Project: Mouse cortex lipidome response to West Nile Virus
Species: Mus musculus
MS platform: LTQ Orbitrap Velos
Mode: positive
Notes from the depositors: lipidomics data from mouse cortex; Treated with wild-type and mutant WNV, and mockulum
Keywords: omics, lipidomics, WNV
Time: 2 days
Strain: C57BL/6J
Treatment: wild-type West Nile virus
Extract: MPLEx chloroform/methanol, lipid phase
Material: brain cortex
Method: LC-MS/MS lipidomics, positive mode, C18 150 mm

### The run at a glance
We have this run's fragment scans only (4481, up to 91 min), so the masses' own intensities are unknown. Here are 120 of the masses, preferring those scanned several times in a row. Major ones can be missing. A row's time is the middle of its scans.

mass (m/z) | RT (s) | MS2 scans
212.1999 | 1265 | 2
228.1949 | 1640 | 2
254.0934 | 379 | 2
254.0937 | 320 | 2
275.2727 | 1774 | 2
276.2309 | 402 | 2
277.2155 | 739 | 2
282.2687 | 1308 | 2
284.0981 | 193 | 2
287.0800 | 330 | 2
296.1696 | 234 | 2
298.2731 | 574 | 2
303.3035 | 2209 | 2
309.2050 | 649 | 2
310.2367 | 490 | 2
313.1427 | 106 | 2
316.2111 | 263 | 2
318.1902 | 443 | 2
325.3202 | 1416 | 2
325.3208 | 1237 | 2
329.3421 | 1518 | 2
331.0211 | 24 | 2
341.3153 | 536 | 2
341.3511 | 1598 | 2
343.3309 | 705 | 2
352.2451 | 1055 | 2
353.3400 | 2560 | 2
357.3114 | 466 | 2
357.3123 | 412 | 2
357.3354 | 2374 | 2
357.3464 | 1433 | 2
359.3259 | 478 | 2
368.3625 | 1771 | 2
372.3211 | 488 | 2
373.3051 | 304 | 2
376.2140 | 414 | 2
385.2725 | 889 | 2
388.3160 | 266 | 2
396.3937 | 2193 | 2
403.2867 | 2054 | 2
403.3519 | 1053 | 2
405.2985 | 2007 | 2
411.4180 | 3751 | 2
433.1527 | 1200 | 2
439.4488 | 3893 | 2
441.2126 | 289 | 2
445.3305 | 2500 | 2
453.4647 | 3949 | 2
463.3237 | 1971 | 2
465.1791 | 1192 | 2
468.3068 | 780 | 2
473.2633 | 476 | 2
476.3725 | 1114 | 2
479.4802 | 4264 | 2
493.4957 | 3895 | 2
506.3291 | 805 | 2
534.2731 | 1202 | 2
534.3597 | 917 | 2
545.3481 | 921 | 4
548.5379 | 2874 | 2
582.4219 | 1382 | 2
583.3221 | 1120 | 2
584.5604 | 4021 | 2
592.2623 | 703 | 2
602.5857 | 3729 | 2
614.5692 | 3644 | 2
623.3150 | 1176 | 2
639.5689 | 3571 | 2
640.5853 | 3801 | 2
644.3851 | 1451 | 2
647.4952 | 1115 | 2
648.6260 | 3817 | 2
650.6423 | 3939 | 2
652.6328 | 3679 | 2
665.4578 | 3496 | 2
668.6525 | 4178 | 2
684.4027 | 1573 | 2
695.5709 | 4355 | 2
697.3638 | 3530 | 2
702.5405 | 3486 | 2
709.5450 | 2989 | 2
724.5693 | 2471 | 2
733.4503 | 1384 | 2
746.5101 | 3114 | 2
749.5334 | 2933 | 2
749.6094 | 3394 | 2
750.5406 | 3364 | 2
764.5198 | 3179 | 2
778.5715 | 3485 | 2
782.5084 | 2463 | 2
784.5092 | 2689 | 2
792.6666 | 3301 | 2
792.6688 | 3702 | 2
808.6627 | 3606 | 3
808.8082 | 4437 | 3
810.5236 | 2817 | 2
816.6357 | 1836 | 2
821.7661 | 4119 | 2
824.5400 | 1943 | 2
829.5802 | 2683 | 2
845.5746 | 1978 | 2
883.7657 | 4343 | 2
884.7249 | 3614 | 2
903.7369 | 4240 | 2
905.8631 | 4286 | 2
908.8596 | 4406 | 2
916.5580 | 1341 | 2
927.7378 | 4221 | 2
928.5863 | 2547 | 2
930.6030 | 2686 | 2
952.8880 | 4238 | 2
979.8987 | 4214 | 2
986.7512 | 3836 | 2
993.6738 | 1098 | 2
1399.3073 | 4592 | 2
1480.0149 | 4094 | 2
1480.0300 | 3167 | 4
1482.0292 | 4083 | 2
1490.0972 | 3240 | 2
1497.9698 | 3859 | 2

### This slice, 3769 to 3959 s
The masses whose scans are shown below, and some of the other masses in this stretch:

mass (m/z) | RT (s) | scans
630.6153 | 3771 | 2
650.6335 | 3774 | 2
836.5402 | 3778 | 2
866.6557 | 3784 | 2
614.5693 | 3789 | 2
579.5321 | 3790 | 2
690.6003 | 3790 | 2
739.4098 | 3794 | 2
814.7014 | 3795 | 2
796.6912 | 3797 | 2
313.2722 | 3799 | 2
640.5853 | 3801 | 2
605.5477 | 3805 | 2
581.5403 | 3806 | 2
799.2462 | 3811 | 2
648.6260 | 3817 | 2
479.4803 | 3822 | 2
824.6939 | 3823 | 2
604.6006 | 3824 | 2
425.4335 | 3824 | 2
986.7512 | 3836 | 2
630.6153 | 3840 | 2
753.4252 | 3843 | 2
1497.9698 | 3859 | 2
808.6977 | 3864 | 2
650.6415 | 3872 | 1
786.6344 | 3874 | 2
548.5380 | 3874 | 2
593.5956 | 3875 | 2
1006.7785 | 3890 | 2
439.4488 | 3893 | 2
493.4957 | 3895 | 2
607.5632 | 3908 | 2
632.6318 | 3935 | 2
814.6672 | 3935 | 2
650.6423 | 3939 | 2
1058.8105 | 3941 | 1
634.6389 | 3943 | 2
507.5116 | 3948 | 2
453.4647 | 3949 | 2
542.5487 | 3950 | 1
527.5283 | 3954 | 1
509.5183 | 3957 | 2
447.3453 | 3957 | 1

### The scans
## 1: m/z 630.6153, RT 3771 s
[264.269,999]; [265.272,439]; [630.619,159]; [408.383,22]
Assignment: C42H80NO2+; most likely C42H81NO3 as [M+H-H2O]+. No structure assigned. Estimated probability 0.84. Class: Sphingolipids.
Fragment ions: 264.269 = C18H34N+; 630.619 = C42H80NO2+ precursor

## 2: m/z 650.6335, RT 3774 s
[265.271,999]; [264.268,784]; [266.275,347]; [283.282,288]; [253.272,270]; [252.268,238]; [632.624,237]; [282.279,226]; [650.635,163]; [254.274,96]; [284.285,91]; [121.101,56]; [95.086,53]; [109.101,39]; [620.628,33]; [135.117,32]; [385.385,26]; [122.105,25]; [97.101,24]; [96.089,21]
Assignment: Best ion formula, uncertain: C42H82NO3+. What was isolated is the M+2 isotope of that ion.

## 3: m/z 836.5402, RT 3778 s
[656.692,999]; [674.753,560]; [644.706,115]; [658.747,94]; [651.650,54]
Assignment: Best ion formula, uncertain: C46H79NO10P+. Some main peaks are unassigned, so the spectrum may be mixed.

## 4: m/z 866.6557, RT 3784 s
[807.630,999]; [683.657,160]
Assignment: Best ion formula, uncertain: C48H94NNaO8P+. This scan alone may not settle the call.

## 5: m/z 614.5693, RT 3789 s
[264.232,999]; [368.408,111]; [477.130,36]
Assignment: Best ion formula, uncertain: C37H76NO5+. Estimated probability 0.81.
Fragment ions: 264.232 = C17H30NO+

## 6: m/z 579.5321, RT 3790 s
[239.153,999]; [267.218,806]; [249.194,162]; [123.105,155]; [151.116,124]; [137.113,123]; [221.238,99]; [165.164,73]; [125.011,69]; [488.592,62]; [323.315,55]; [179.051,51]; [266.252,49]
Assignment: Composition C37H71O4+; not identified further. This scan alone may not settle the call.

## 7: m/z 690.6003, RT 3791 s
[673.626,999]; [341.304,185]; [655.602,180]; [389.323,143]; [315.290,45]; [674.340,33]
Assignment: Best ion formula, uncertain: C43H80NO5+. This scan alone may not settle the call. Some main peaks are unassigned, so the spectrum may be mixed.

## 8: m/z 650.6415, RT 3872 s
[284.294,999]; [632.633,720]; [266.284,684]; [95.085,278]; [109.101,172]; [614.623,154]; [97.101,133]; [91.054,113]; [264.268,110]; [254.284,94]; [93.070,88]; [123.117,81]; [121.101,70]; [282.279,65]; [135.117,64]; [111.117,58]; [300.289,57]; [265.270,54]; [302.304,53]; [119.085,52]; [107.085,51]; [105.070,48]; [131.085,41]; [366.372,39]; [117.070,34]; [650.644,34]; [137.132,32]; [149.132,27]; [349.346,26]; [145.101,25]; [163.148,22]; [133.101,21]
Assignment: Composition C42H84NO3+; not identified further. Estimated probability 1.00. Class: Sphingolipids.
Fragment ions: 91.054 = C7H7+; 93.070 = C7H9+; 95.085 = C7H11+; 97.101 = C7H13+; 105.070 = C8H9+; 107.085 = C8H11+; 109.101 = C8H13+; 111.117 = C8H15+; 119.085 = C9H11+; 121.101 = C9H13+; 123.117 = C9H15+; 131.085 = C10H11+; 135.117 = C10H15+; 254.284 = C17H36N+; 264.268 = C18H34N+; 266.284 = C18H36N+; 282.279 = C18H36NO+; 284.294 = C18H38NO+; 300.289 = C18H38NO2+; 302.304 = C18H40NO2+; 614.623 = C42H80NO+; 632.633 = C42H82NO2+; 650.644 = C42H84NO3+ precursor

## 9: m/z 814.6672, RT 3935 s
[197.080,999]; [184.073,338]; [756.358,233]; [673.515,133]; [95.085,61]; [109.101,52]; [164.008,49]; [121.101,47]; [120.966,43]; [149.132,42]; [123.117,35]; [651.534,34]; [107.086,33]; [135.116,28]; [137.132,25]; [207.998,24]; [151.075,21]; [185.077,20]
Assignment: By mass alone: 109.101 C8H13+, 95.085 C7H11+.

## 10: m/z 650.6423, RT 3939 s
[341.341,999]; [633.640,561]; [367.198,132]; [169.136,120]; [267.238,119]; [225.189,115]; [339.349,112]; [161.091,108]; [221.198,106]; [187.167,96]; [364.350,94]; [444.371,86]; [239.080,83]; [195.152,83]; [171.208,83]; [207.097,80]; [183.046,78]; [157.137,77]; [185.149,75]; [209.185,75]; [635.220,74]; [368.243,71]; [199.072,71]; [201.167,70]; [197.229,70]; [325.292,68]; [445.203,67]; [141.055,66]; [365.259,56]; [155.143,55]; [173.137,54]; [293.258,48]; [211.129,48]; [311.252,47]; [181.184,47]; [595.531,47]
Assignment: Best ion formula, uncertain: C42H84NO3+. Estimated probability 0.79.
Fragment ions: 141.055 = C7H9O3+; 155.143 = C10H19O+; 341.341 = C22H45O2+

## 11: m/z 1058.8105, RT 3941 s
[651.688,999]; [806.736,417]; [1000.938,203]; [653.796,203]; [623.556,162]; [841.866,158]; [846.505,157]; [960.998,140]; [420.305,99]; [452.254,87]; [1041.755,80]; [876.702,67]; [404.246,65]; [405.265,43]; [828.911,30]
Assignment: [M+H]+ of C63H112NO9P; a weak lead is CCC=CCC=CCC=CCC=CCC=CCC=CCCC(=O)OC(COC(=O)CCCCCCCCCCCCCCCCC)COP(=O)(O)OCCNC(=O)CCCCCCCCCCCCCCCCC or something close to it. Estimated probability 0.52. Class: Glycerophospholipids. This scan alone may not settle the call.
Fragment ions: 452.254 = C24H39NO5P+; 876.702 = C49H99NO9P+
Candidates for C63H112NO9P [M+H]+, with the chance of each: CCC=CCC=CCC=CCC=CCC=CCC=CCCC(=O)OC(COC(=O)CCCCCCCCCCCCCCCCC)COP(=O)(O)OCCNC(=O)CCCCCCCCCCCCCCCCC 0.24; CCC=CCC=CCC=CCC=CCC=CCC=CCCC(=O)OCC(COP(=O)(O)OCCNC(=O)CCCCCCCCCCCCCCCCC)OC(=O)CCCCCCCCCCCCCCCCC 0.19; not listed 0.57

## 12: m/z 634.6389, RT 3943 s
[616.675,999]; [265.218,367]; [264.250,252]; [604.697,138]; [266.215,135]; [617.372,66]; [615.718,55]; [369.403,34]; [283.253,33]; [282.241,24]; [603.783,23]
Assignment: Likely inorganic or metal-containing ion. This scan alone may not settle the call. Estimated probability 0.78.

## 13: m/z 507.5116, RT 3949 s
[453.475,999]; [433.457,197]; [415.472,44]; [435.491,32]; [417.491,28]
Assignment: Best ion formula, uncertain: C34H67O2+. This scan alone may not settle the call.

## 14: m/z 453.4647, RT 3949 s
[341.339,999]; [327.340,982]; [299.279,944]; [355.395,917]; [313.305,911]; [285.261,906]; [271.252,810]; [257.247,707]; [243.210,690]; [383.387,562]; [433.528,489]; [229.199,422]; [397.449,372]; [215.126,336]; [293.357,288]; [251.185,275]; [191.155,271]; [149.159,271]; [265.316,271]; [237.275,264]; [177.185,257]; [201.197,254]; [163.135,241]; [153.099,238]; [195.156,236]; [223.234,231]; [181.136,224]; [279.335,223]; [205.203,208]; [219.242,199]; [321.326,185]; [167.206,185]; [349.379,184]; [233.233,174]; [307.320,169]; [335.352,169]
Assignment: Best ion formula, uncertain: C30H61O2+. Some main peaks are unassigned, so the spectrum may be mixed.

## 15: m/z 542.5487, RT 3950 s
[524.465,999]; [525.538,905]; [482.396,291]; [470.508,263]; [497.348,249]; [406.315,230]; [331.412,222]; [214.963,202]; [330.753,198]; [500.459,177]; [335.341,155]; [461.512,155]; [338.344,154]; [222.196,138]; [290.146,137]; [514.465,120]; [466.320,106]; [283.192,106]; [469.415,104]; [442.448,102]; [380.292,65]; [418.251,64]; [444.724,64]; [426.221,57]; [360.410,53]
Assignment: Best ion formula, uncertain: C34H72NO3+. This scan alone may not settle the call.

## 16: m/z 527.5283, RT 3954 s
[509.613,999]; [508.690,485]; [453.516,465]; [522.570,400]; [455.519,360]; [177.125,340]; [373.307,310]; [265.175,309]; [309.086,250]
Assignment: Likely inorganic or metal-containing ion. Estimated probability 0.65.

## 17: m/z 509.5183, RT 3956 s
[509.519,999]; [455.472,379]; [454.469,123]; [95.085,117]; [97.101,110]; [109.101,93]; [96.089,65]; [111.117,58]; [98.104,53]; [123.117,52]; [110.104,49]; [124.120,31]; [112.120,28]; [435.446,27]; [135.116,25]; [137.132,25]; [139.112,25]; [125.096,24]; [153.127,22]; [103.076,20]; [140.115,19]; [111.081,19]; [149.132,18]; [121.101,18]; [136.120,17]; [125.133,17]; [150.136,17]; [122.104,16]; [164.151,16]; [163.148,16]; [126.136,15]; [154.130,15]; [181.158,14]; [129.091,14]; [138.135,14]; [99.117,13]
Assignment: By mass alone: 139.112 C9H15O+, 137.132 C10H17+, 135.116 C10H15+, 125.096 C8H13O+, 123.117 C9H15+, 111.117 C8H15+, 109.101 C8H13+, 103.076 C5H11O2+, 97.101 C7H13+, 95.085 C7H11+.

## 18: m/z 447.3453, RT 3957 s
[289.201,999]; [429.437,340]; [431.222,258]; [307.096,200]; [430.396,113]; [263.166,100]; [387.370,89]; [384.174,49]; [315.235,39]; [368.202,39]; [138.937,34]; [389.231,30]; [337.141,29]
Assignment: Best ion formula, uncertain: C28H47O4+. This scan alone may not settle the call. Some main peaks are unassigned, so the spectrum may be mixed.

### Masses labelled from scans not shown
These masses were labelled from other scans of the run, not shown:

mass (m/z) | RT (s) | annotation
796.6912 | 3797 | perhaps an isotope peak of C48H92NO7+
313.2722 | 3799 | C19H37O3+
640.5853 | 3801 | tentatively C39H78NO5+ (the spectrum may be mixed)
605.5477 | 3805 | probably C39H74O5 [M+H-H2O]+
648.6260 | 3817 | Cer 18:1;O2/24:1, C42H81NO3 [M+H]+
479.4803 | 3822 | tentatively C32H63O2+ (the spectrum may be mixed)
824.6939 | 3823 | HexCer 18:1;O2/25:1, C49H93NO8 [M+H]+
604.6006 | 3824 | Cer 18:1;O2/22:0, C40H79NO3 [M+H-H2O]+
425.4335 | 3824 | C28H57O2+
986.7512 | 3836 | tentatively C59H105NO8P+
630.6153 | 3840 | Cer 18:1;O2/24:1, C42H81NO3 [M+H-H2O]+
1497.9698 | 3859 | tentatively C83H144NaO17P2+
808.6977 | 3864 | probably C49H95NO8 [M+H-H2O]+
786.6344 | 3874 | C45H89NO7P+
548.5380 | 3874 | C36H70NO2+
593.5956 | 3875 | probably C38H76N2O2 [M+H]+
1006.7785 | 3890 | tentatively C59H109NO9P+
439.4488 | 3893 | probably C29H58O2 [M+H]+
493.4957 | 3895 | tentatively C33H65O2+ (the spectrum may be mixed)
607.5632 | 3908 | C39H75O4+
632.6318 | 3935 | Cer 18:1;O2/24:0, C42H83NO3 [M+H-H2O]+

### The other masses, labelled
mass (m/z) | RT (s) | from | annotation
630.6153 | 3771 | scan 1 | probably C42H81NO3 [M+H-H2O]+
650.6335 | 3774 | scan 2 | perhaps an isotope peak of C42H82NO3+
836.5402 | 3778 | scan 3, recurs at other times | tentatively C46H79NO10P+ (the spectrum may be mixed) (perhaps background, or a peak's tail)
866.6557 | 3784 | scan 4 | tentatively C48H94NNaO8P+
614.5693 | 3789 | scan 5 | tentatively C37H76NO5+
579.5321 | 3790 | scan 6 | probably C37H71O4+
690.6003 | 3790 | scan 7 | tentatively C43H80NO5+ (the spectrum may be mixed)
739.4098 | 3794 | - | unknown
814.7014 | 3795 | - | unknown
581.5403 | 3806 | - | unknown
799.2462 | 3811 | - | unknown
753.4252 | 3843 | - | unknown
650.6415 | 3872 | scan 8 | C42H84NO3+
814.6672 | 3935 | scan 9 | unknown
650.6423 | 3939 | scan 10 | tentatively C42H84NO3+
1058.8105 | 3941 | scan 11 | tentatively CCC=CCC=CCC=CCC=CCC=CCC=CCCC(=O)OC(COC(=O)CCCCCCCCCCCCCCCCC)COP(=O)(O)OCCNC(=O)CCCCCCCCCCCCCCCCC or an isomer, C63H112NO9P [M+H]+
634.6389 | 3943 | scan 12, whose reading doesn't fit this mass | unknown
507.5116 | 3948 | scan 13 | tentatively C34H67O2+
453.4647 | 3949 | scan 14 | tentatively C30H61O2+ (the spectrum may be mixed)
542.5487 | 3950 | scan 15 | tentatively C34H72NO3+
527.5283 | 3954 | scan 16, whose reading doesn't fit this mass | unknown
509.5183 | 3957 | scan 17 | unknown
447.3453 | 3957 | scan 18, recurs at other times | tentatively C28H47O4+ (the spectrum may be mixed) (perhaps background, or a peak's tail)